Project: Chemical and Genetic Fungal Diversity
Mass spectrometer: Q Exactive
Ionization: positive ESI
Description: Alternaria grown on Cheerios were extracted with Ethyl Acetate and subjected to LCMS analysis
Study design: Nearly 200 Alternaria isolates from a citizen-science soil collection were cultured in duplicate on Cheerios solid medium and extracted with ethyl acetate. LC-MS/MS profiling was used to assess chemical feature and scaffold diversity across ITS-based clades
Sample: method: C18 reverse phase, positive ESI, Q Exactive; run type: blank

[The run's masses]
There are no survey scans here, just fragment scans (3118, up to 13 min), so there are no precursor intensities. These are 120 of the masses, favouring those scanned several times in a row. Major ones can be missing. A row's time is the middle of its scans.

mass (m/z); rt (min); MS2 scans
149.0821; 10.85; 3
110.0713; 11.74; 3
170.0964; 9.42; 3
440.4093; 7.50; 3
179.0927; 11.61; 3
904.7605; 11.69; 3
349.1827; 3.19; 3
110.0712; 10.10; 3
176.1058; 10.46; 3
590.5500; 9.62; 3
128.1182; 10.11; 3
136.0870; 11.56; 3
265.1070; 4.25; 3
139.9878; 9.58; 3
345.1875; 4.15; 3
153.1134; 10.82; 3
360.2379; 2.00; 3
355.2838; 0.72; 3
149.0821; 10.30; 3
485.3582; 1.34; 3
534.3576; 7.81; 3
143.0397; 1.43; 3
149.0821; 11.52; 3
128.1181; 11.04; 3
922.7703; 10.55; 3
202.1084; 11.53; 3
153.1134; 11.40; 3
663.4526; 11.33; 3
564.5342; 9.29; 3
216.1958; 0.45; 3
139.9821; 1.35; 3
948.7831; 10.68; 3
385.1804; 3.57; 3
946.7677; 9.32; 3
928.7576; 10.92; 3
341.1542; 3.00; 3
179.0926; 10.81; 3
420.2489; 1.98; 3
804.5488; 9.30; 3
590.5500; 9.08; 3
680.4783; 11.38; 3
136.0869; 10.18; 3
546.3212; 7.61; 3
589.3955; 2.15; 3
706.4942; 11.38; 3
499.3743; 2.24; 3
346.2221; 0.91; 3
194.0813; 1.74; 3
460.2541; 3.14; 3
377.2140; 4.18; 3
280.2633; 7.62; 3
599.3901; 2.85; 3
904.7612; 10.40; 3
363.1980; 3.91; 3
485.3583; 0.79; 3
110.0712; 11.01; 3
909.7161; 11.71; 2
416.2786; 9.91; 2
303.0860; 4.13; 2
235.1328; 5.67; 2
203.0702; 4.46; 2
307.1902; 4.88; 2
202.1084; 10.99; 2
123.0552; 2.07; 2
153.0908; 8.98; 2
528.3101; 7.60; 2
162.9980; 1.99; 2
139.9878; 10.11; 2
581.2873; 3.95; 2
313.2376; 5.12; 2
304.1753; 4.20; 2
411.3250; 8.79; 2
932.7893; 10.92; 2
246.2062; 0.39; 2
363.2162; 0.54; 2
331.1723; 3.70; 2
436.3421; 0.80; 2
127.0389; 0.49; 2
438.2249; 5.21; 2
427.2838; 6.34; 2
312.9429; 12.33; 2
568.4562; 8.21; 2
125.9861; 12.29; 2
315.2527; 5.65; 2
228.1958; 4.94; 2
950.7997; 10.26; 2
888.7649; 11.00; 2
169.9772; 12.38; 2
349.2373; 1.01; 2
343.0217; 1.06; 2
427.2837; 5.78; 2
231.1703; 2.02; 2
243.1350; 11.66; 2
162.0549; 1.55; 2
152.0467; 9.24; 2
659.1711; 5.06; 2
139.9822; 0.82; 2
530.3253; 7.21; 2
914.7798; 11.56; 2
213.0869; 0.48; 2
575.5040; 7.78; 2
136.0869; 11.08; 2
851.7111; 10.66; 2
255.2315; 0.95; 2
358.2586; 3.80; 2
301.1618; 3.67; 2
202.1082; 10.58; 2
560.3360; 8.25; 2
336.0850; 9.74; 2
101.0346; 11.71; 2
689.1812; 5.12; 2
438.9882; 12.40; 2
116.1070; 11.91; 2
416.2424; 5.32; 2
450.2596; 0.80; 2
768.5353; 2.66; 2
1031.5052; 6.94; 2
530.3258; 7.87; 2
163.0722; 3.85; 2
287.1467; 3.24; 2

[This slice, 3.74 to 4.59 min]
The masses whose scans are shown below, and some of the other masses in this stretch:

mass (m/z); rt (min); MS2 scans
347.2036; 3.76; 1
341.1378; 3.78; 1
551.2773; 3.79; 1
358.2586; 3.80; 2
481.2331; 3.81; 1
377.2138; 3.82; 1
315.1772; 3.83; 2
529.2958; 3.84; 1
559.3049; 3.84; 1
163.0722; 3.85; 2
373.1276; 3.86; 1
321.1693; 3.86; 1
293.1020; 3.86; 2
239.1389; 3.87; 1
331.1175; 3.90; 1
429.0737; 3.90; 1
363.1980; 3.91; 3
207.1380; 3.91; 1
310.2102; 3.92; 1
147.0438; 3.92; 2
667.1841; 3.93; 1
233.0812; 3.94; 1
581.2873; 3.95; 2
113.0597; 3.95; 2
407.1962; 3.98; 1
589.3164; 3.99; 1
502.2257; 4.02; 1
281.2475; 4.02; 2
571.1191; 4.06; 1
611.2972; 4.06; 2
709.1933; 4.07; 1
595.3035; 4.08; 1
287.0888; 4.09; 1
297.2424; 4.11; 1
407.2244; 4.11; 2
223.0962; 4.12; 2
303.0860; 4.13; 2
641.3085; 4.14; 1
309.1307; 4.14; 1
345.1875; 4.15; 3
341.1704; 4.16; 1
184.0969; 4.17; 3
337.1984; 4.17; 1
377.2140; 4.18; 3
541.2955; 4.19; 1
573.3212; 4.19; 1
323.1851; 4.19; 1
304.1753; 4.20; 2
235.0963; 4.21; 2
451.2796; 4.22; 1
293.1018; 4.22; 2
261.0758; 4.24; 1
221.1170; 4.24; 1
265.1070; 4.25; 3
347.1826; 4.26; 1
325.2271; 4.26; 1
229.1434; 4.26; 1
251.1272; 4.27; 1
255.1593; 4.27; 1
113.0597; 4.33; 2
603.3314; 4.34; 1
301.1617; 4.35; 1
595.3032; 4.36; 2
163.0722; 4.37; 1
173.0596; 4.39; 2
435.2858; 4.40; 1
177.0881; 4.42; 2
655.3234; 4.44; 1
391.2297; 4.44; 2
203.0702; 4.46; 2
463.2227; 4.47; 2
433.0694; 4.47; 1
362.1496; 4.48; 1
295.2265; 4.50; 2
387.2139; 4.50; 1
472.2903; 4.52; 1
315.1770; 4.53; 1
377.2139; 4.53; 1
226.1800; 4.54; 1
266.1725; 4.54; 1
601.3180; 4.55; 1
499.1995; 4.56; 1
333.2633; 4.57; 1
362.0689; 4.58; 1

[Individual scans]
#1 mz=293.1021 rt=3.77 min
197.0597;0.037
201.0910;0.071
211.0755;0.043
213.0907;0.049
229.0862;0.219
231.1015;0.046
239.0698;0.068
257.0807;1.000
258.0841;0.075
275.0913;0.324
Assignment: C15H16O6, seen as [M+H]+. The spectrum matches Altenuene, COc1cc(O)c2c(c1)C1=CC(O)C(O)CC1(C)OC2=O (MSI level 2). Regioisomers cannot be ruled out by MS2. Belongs to Organoheterocyclic compounds > Benzopyrans.
Peak assignments:
275.0913 C15H15O5+ loss of H2O
257.0807 C15H13O4+ loss of 2 H2O
239.0698 C15H11O3+ loss of 3 H2O
231.1015 C14H15O3+ loss of CH2O3
229.0862 C14H13O3+ loss of CH2O2 + H2O
213.0907 C14H13O2+ loss of CH4O4
211.0755 C14H11O2+
201.0910 C13H13O2+ loss of C2H4O4
197.0597 C13H9O2+

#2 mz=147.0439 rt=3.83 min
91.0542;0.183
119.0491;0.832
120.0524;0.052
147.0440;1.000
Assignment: Composition C9H7O2+; not identified further. Estimated probability 1.00.
Peak assignments:
147.0440 C9H7O2+ (precursor)
119.0491 C8H7O+ loss of CO
91.0542 C7H7+ loss of C2O2

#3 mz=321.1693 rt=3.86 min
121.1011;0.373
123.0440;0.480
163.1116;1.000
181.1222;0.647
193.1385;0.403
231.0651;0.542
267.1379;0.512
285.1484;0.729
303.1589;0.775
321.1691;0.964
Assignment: C18H25O5+; most likely C18H24O5 as [M+H]+. No structure assigned. Estimated probability 0.95.
Chance of each structure for C18H24O5 [M+H]+:
CC12CCC3C(CCC4(O)C(O)C(=O)C=CC34O)C1CCC2=O, p=4%
Tricycloalternarene L, CC(CCC(=O)O)C1=CCC2(C)OC3=C(CC12)C(=O)CCC3O, p=3%
Tricycloalternarene a, CC(CCC(=O)O)C1=CCC2(C)OC3=C(CC12)C(=O)C(O)CC3, p=3%
other, p=90%
Peak assignments:
321.1691 C18H25O5+ (precursor)
303.1589 C18H23O4+ loss of H2O
285.1484 C18H21O3+ loss of 2 H2O
267.1379 C18H19O2+ loss of 3 H2O
181.1222 C11H17O2+ loss of C7H8O3
163.1116 C11H15O+ loss of C7H10O4
123.0440 C7H7O2+ loss of C11H18O3
121.1011 C9H13+

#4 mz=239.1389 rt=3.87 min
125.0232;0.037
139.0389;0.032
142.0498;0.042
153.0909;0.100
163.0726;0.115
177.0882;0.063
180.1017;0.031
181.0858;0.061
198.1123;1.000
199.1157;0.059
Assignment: Ion formula probably C12H19N2O3+. Estimated probability 0.87.
Peak assignments:
198.1123 C10H16NO3+ loss of C2H3N
181.0858 C10H13O3+ loss of C2H6N2
153.0909 C9H13O2+ loss of C3H6N2O
142.0498 C6H8NO3+ loss of C6H11N

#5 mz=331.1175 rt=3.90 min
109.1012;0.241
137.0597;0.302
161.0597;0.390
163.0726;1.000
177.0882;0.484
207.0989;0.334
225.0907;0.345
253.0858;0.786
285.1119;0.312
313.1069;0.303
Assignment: C18H19O6+; most likely C18H18O6 as [M+H]+. No structure assigned. Estimated probability 0.96.
Chance of each structure for C18H18O6 [M+H]+:
Ficusal, COc1cc(C2Oc3c(OC)cc(C=O)cc3C2CO)ccc1O, p=26%
other, p=74%
Peak assignments:
313.1069 C18H17O5+ loss of H2O
285.1119 C17H17O4+ loss of CH2O2
253.0858 C16H13O3+ loss of C2H6O3
225.0907 C15H13O2+ loss of C3H6O4
161.0597 C10H9O2+ loss of C8H10O4
137.0597 C8H9O2+ loss of C10H10O4
109.1012 C8H13+

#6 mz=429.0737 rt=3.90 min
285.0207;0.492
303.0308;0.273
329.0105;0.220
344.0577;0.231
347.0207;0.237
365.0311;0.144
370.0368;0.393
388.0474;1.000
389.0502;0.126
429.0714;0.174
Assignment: No confident formula. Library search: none.

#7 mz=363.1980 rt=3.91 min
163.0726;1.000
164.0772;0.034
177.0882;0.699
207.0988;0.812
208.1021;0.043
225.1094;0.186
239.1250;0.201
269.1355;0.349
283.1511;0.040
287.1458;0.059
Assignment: C13H27N6O6+; most likely C13H26N6O6 as [M+H]+. No structure assigned. Estimated probability 0.94. Likely class: Organonitrogen compounds.
Chance of each structure for C13H26N6O6 [M+H]+:
COCN(CO)c1nc(N(CO)COC)nc(N(COC)COC)n1, p=46%
COCN(COC)c1nc(N(CO)CO)nc(N(COC)COC)n1, p=23%
other, p=31%
Peak assignments:
287.1458 C10H19N6O4+ loss of C3H8O2
269.1355 C10H17N6O3+
177.0882 C7H9N6+
163.0726 C6H7N6+

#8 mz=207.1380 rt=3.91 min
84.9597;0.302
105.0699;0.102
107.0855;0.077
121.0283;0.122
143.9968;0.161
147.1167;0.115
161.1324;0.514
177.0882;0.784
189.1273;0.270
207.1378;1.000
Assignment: Composition C13H19O2+; not identified further.

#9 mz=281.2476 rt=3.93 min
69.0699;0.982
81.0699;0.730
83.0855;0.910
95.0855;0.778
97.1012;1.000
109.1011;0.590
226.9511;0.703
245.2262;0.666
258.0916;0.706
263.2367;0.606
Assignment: Composition C18H33O2+; not identified further. Estimated probability 1.00.
Peak assignments:
263.2367 C18H31O+ loss of H2O
245.2262 C18H29+ loss of 2 H2O
109.1011 C8H13+ loss of C10H20O2
97.1012 C7H13+ loss of C11H20O2
95.0855 C7H11+ loss of C11H22O2
83.0855 C6H11+ loss of C12H22O2
81.0699 C6H9+
69.0699 C5H9+

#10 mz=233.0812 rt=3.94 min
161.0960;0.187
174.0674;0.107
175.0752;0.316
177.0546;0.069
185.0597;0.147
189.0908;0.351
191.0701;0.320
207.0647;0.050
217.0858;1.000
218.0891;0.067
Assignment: Ion formula probably C13H13O4+. Estimated probability 0.76.
Peak assignments:
207.0647 C11H11O4+ loss of C2H2
191.0701 C11H11O3+ loss of C2H2O
189.0908 C12H13O2+ loss of CO2
185.0597 C12H9O2+ loss of CH4O2
177.0546 C10H9O3+ loss of C3H4O
175.0752 C11H11O2+ loss of C2H2O2
174.0674 C11H10O2+•
161.0960 C11H13O+ loss of C2O3

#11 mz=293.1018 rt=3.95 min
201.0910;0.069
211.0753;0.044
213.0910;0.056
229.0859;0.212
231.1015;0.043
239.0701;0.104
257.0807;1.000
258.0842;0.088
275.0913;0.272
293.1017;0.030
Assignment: Neutral formula C15H16O6 ([M+H]+); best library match Altenuene, SMILES COc1cc(O)c2c(c1)C1=CC(O)C(O)CC1(C)OC2=O. (Organoheterocyclic compounds / Benzopyrans).
Peak assignments:
293.1017 C15H17O6+ (precursor)
275.0913 C15H15O5+ loss of H2O
257.0807 C15H13O4+ loss of 2 H2O
239.0701 C15H11O3+ loss of 3 H2O
231.1015 C14H15O3+ loss of CH2O3
229.0859 C14H13O3+ loss of CH2O2 + H2O
213.0910 C14H13O2+ loss of CH4O4
211.0753 C14H11O2+
201.0910 C13H13O2+ loss of C2H4O4

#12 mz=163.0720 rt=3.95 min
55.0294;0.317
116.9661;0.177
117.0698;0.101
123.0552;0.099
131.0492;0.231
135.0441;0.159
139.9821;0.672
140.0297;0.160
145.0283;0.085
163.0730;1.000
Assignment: By mass alone: 123.0552 C6H7N2O+, 55.0294 C2H3N2+. No confident formula. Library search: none.

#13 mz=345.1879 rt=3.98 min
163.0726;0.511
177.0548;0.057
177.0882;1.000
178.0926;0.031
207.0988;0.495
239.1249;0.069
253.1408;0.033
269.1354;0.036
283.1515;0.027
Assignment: Composition C13H25N6O5+; not identified further. Another ion of the same compound would help confirm this. Estimated probability 0.90.
Peak assignments:
239.1249 C9H15N6O2+ loss of C4H10O3
177.0882 C7H9N6+
163.0726 C6H7N6+

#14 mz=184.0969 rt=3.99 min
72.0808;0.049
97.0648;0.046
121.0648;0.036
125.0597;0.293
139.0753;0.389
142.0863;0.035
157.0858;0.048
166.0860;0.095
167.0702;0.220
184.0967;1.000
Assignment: C9H14NO3+; most likely C9H13NO3 as [M+H]+. No structure assigned. Estimated probability 0.92.
Chance of each structure for C9H13NO3 [M+H]+:
3-Aipta, CC(=O)C1=C(O)C(C(C)C)NC1=O, p=15%
other, p=85%
Peak assignments:
184.0967 C9H14NO3+ (precursor)
167.0702 C9H11O3+ loss of NH3
166.0860 C9H12NO2+ loss of H2O
157.0858 C8H13O3+ loss of HCN
142.0863 C7H12NO2+ loss of C2H2O
139.0753 C8H11O2+ loss of CH3NO
125.0597 C7H9O2+ loss of C2H5NO
121.0648 C8H9O+ loss of CH5NO2
97.0648 C6H9O+ loss of C3H5NO2
72.0808 C4H10N+ loss of C5H4O3

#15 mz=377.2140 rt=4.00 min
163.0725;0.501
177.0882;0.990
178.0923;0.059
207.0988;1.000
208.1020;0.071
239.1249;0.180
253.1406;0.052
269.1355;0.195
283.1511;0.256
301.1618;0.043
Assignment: C14H28N6O6, [M+H]+, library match (level 2). SMILES COCN(CO)c1nc(N(COC)COC)nc(N(COC)COC)n1.
Peak assignments:
301.1618 C11H21N6O4+ loss of C3H8O2
283.1511 C11H19N6O3+
207.0988 C8H11N6O+
177.0882 C7H9N6+
163.0725 C6H7N6+

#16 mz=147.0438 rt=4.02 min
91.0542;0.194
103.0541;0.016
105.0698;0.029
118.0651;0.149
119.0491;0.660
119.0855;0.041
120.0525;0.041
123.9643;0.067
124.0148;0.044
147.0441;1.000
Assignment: Composition C9H7O2+; not identified further. Estimated probability 1.00.
Peak assignments:
147.0441 C9H7O2+ (precursor)
119.0491 C8H7O+ loss of CO
91.0542 C7H7+ loss of C2O2

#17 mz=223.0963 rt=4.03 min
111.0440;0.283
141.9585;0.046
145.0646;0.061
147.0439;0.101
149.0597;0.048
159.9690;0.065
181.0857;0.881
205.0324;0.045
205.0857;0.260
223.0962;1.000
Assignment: C12H15O4+; most likely C12H14O4 as [M+H]+. No structure assigned. Estimated probability 0.84.
Chance of each structure for C12H14O4 [M+H]+:
Phomapyrone D, COc1cc(C(C)=CC(C)=O)oc(=O)c1C, p=12%
COc1cc(=O)oc(C(C)=CC(C)=O)c1C (in silico), p=4%
Chenopodolan F, COC1=C(C)OC2OC(C)=CC(C(C)=O)=C12, p=3%
COc1cc(C=C(C)C(C)=O)oc(=O)c1C (in silico), p=3%
other, p=78%
Peak assignments:
223.0962 C12H15O4+ (precursor)
205.0857 C12H13O3+ loss of H2O
181.0857 C10H13O3+ loss of C2H2O
149.0597 C9H9O2+ loss of C3H6O2
147.0439 C9H7O2+ loss of C3H8O2
145.0646 C10H9O+ loss of C2H6O3
111.0440 C6H7O2+ loss of C6H8O2

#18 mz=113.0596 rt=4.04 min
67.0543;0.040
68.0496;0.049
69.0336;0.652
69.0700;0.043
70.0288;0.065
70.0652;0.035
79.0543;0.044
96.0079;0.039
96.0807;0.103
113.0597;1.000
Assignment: Composition C6H9O2+; not identified further. May be an in-source fragment. Estimated probability 1.00.
Peak assignments:
113.0597 C6H9O2+ (precursor)
69.0700 C5H9+ loss of CO2
69.0336 C4H5O+ loss of C2H4O
67.0543 C5H7+ loss of CH2O2

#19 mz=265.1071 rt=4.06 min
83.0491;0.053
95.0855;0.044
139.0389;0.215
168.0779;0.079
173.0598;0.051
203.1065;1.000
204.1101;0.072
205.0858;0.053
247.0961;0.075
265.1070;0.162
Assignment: Composition C14H17O5+; not identified further. Estimated probability 0.98.
Peak assignments:
265.1070 C14H17O5+ (precursor)
247.0961 C14H15O4+ loss of H2O
205.0858 C12H13O3+ loss of C2H4O2
203.1065 C13H15O2+ loss of CH2O3
173.0598 C11H9O2+ loss of C3H8O3
139.0389 C7H7O3+ loss of C7H10O2
95.0855 C7H11+ loss of C7H6O5
83.0491 C5H7O+ loss of C9H10O4

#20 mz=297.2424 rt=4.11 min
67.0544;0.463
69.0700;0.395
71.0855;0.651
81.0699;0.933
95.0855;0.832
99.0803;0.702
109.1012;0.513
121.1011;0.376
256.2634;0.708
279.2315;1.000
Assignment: Composition C18H33O3+; not identified further. Estimated probability 1.00.
Peak assignments:
279.2315 C18H31O2+ loss of H2O
121.1011 C9H13+ loss of C9H20O3
109.1012 C8H13+ loss of C10H20O3
99.0803 C6H11O+ loss of C12H22O2
95.0855 C7H11+
81.0699 C6H9+
71.0855 C5H11+
69.0700 C5H9+
67.0544 C5H7+

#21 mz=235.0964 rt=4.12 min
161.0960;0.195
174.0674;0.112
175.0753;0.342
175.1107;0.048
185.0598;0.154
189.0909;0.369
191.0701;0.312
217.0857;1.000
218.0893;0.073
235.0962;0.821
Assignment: C13H15O4+; most likely C13H14O4 as [M+H]+. No structure assigned. Estimated probability 0.84.
Peak assignments:
235.0962 C13H15O4+ (precursor)
217.0857 C13H13O3+ loss of H2O
191.0701 C11H11O3+ loss of C2H4O
189.0909 C12H13O2+ loss of CH2O2
185.0598 C12H9O2+
175.0753 C11H11O2+ loss of C2H4O2
174.0674 C11H10O2+•
161.0960 C11H13O+ loss of C2H2O3

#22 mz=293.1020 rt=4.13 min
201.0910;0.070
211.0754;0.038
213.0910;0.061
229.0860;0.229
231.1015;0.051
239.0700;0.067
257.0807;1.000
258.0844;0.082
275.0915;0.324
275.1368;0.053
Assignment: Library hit: Altenuene; C15H16O6; [M+H]+; COc1cc(O)c2c(c1)C1=CC(O)C(O)CC1(C)OC2=O. Class: Benzopyrans.
Peak assignments:
275.0915 C15H15O5+ loss of H2O
257.0807 C15H13O4+ loss of 2 H2O
239.0700 C15H11O3+ loss of 3 H2O
231.1015 C14H15O3+ loss of CH2O3
229.0860 C14H13O3+ loss of CH2O2 + H2O
213.0910 C14H13O2+ loss of CH4O4
211.0754 C14H11O2+
201.0910 C13H13O2+ loss of C2H4O4

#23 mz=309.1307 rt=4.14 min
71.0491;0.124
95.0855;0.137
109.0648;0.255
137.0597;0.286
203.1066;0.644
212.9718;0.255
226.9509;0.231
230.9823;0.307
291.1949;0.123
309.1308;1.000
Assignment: Composition C14H22NaO6+; not identified further. Another ion of the same compound would help confirm this. Estimated probability 0.97.
Peak assignments:
309.1308 C14H22NaO6+ (precursor)
203.1066 C13H15O2+
137.0597 C8H9O2+ loss of C6H13NaO4
109.0648 C7H9O+
95.0855 C7H11+
71.0491 C4H7O+

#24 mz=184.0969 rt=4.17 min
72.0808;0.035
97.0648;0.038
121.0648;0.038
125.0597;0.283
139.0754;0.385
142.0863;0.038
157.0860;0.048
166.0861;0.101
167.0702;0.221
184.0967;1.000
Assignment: C9H14NO3+; most likely C9H13NO3 as [M+H]+. No structure assigned. Estimated probability 0.92.
Chance of each structure for C9H13NO3 [M+H]+:
3-Aipta, CC(=O)C1=C(O)C(C(C)C)NC1=O, p=15%
other, p=85%
Peak assignments:
184.0967 C9H14NO3+ (precursor)
167.0702 C9H11O3+ loss of NH3
166.0861 C9H12NO2+ loss of H2O
157.0860 C8H13O3+ loss of HCN
142.0863 C7H12NO2+ loss of C2H2O
139.0754 C8H11O2+ loss of CH3NO
125.0597 C7H9O2+ loss of C2H5NO
121.0648 C8H9O+ loss of CH5NO2
97.0648 C6H9O+ loss of C3H5NO2
72.0808 C4H10N+ loss of C5H4O3

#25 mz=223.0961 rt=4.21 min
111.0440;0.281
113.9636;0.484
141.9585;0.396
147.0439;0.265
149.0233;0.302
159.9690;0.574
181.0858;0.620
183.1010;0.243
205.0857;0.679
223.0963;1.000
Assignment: C12H15O4+; most likely C12H14O4 as [M+H]+. No structure assigned. Estimated probability 0.96.
Peak assignments:
223.0963 C12H15O4+ (precursor)
205.0857 C12H13O3+ loss of H2O
181.0858 C10H13O3+ loss of C2H2O
149.0233 C8H5O3+ loss of C4H10O
147.0439 C9H7O2+ loss of C3H8O2
111.0440 C6H7O2+ loss of C6H8O2

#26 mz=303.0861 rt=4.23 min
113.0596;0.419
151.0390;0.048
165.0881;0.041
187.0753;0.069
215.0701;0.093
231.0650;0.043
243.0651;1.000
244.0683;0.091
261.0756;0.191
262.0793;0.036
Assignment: Composition C16H15O6+; not identified further. Estimated probability 1.00.
Peak assignments:
261.0756 C14H13O5+ loss of C2H2O
243.0651 C14H11O4+ loss of C2H4O2
231.0650 C13H11O4+ loss of C3H4O2
215.0701 C13H11O3+ loss of C3H4O3
187.0753 C12H11O2+ loss of C4H4O4
151.0390 C8H7O3+ loss of C8H8O3
113.0596 C6H9O2+ loss of C10H6O4

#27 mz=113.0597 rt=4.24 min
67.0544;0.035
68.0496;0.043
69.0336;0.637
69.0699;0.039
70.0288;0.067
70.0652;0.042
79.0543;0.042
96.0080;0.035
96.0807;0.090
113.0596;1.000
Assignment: Composition C6H9O2+; not identified further. May be an in-source fragment. Estimated probability 1.00.
Peak assignments:
113.0596 C6H9O2+ (precursor)
69.0699 C5H9+ loss of CO2
69.0336 C4H5O+ loss of C2H4O
67.0544 C5H7+ loss of CH2O2

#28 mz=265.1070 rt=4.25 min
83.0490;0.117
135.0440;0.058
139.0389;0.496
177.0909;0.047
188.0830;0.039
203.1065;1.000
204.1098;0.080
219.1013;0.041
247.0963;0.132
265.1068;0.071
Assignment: Composition C14H17O5+; not identified further. Estimated probability 1.00.
Peak assignments:
265.1068 C14H17O5+ (precursor)
247.0963 C14H15O4+ loss of H2O
219.1013 C13H15O3+ loss of CH2O2
203.1065 C13H15O2+ loss of CH2O3
177.0909 C11H13O2+ loss of C3H4O3
139.0389 C7H7O3+ loss of C7H10O2
135.0440 C8H7O2+ loss of C6H10O3
83.0490 C5H7O+ loss of C9H10O4

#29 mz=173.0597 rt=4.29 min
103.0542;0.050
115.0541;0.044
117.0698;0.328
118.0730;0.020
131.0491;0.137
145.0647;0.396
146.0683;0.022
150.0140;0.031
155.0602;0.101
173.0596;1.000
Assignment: Composition C11H9O2+; not identified further. Estimated probability 1.00.
Peak assignments:
173.0596 C11H9O2+ (precursor)
145.0647 C10H9O+ loss of CO
131.0491 C9H7O+ loss of C2H2O
117.0698 C9H9+ loss of C2O2
115.0541 C9H7+ loss of C2H2O2
103.0542 C8H7+ loss of C3H2O2

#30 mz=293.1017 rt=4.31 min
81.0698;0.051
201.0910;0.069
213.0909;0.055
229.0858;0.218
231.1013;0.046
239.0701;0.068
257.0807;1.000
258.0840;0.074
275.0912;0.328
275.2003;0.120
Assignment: [M+H]+ of C15H16O6. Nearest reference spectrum Altenuene, COc1cc(O)c2c(c1)C1=CC(O)C(O)CC1(C)OC2=O; the fit is partial, so an isomer is as likely. (Organoheterocyclic compounds > Benzopyrans).
Peak assignments:
275.0912 C15H15O5+ loss of H2O
257.0807 C15H13O4+ loss of 2 H2O
239.0701 C15H11O3+ loss of 3 H2O
231.1013 C14H15O3+ loss of CH2O3
229.0858 C14H13O3+ loss of CH2O2 + H2O
213.0909 C14H13O2+ loss of CH4O4
201.0910 C13H13O2+ loss of C2H4O4

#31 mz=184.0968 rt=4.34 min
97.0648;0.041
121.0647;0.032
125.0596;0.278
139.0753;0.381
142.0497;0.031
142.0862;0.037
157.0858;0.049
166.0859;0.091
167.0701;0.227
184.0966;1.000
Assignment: C9H14NO3+; most likely C9H13NO3 as [M+H]+. No structure assigned. Estimated probability 0.92.
Chance of each structure for C9H13NO3 [M+H]+:
3-Aipta, CC(=O)C1=C(O)C(C(C)C)NC1=O, p=15%
other, p=85%
Peak assignments:
184.0966 C9H14NO3+ (precursor)
167.0701 C9H11O3+ loss of NH3
166.0859 C9H12NO2+ loss of H2O
157.0858 C8H13O3+ loss of HCN
142.0862 C7H12NO2+ loss of C2H2O
142.0497 C6H8NO3+ loss of C3H6
139.0753 C8H11O2+ loss of CH3NO
125.0596 C7H9O2+ loss of C2H5NO
121.0647 C8H9O+ loss of CH5NO2
97.0648 C6H9O+ loss of C3H5NO2

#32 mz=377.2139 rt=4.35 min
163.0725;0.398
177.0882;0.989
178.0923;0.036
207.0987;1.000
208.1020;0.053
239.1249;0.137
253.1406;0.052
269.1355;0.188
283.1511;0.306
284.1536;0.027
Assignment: Level 2: C14H28N6O6 | [M+H]+ | COCN(CO)c1nc(N(COC)COC)nc(N(COC)COC)n1.
Peak assignments:
283.1511 C11H19N6O3+
207.0987 C8H11N6O+
177.0882 C7H9N6+
163.0725 C6H7N6+

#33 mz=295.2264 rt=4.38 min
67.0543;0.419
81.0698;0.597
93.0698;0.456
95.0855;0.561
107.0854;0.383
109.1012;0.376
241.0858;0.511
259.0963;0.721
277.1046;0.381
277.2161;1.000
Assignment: C18H31O3+; most likely C18H30O3 as [M+H]+. No structure assigned. Estimated probability 0.85.
Peak assignments:
277.2161 C18H29O2+ loss of H2O
109.1012 C8H13+ loss of C10H18O3
107.0854 C8H11+ loss of C10H20O3
95.0855 C7H11+
93.0698 C7H9+
81.0698 C6H9+
67.0543 C5H7+

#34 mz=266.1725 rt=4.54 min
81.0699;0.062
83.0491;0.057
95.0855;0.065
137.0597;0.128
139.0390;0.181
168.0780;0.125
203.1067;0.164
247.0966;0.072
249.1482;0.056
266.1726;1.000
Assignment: By mass alone: 95.0855 C7H11+, 83.0491 C5H7O+, 81.0699 C6H9+. No confident formula. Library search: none.

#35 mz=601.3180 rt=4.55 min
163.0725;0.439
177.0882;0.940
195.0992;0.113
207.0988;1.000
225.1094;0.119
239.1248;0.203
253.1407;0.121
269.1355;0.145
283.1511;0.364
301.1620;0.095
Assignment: C28H50NaO12+; most likely C28H50O12 as [M+Na]+. No structure assigned. Another ion of the same compound would help confirm this. Estimated probability 0.72.
Peak assignments:
301.1620 C13H26NaO6+
283.1511 C13H24NaO5+
269.1355 C12H22NaO5+
253.1407 C12H22NaO4+
239.1248 C11H20NaO4+
225.1094 C10H18NaO4+
207.0988 C10H16NaO3+
195.0992 C9H16NaO3+
177.0882 C9H14NaO2+
163.0725 C8H12NaO2+

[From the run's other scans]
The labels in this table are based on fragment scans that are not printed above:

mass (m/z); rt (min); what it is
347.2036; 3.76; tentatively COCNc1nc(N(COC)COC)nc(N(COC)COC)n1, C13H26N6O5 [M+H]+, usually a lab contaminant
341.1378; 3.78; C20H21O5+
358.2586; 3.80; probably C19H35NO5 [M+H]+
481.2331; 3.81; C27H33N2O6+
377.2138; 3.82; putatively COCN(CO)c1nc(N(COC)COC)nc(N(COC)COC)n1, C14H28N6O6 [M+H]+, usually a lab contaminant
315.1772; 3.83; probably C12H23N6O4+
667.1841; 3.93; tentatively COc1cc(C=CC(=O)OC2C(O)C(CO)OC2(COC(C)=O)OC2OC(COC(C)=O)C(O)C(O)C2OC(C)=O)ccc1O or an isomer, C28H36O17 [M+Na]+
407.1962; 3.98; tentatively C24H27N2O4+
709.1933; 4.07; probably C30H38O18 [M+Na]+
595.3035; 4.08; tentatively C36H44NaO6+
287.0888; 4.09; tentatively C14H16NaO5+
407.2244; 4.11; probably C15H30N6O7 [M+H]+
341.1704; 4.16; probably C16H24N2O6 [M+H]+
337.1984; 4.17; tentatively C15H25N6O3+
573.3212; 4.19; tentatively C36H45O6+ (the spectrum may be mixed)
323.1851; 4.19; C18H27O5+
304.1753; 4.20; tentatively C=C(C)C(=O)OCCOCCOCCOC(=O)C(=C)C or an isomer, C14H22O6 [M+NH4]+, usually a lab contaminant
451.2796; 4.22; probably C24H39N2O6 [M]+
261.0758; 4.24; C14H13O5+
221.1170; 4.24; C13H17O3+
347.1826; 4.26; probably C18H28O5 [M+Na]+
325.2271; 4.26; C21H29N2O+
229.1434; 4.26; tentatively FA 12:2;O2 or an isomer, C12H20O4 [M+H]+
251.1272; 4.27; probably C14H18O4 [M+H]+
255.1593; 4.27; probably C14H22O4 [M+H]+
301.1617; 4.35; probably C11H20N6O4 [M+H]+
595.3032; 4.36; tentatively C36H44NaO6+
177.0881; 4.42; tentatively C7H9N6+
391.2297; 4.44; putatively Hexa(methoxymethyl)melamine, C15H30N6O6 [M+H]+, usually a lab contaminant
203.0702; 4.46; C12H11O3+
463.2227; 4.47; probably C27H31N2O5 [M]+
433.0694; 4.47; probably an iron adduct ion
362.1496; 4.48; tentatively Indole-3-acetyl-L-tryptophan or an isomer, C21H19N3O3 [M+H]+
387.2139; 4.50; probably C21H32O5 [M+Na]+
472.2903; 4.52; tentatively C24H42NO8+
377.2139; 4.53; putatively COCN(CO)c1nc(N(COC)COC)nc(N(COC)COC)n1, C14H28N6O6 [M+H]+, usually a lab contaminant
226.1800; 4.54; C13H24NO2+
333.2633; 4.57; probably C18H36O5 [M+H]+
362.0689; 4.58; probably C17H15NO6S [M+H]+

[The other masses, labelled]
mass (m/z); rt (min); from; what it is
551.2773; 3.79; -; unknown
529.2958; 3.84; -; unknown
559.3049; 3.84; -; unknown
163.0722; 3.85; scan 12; unknown
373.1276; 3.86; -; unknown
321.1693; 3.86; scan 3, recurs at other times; probably C18H24O5 [M+H]+ (perhaps background, or a peak's tail)
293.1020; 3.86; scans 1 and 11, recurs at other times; putatively Altenuene, C15H16O6 [M+H]+ (perhaps background, or a peak's tail)
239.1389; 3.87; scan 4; tentatively C12H19N2O3+
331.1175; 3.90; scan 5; probably C18H18O6 [M+H]+
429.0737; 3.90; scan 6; unknown
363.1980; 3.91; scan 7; probably C13H26N6O6 [M+H]+
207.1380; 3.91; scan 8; probably C13H19O2+
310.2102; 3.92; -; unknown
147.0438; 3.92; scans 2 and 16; C9H7O2+
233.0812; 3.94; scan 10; tentatively C13H13O4+
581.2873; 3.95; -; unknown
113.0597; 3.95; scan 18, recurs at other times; C6H9O2+ (perhaps background, or a peak's tail)
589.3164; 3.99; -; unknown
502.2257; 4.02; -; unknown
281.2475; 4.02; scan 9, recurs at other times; C18H33O2+ (perhaps background, or a peak's tail)
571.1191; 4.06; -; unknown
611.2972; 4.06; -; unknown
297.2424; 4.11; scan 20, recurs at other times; C18H33O3+ (perhaps background, or a peak's tail)
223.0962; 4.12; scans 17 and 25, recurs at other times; probably C12H14O4 [M+H]+ (perhaps background, or a peak's tail)
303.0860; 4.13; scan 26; C16H15O6+
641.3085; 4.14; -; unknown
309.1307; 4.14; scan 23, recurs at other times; probably C14H22NaO6+ (perhaps background, or a peak's tail)
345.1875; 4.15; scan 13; probably C13H25N6O5+
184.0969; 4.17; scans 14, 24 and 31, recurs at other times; probably C9H13NO3 [M+H]+ (perhaps background, or a peak's tail)
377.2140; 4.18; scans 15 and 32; putatively COCN(CO)c1nc(N(COC)COC)nc(N(COC)COC)n1, C14H28N6O6 [M+H]+, usually a lab contaminant
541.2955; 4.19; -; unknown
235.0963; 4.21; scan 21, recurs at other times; probably C13H14O4 [M+H]+ (perhaps background, or a peak's tail)
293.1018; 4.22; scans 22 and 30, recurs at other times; putatively Altenuene, C15H16O6 [M+H]+ (perhaps background, or a peak's tail)
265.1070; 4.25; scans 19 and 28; C14H17O5+
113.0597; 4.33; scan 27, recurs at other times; C6H9O2+ (perhaps background, or a peak's tail)
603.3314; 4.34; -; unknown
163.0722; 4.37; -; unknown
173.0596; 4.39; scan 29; C11H9O2+
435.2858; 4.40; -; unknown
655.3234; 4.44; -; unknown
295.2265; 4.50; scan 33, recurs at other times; probably C18H30O3 [M+H]+ (perhaps background, or a peak's tail)
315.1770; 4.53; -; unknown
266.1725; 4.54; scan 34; unknown
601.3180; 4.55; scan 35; probably C28H50O12 [M+Na]+
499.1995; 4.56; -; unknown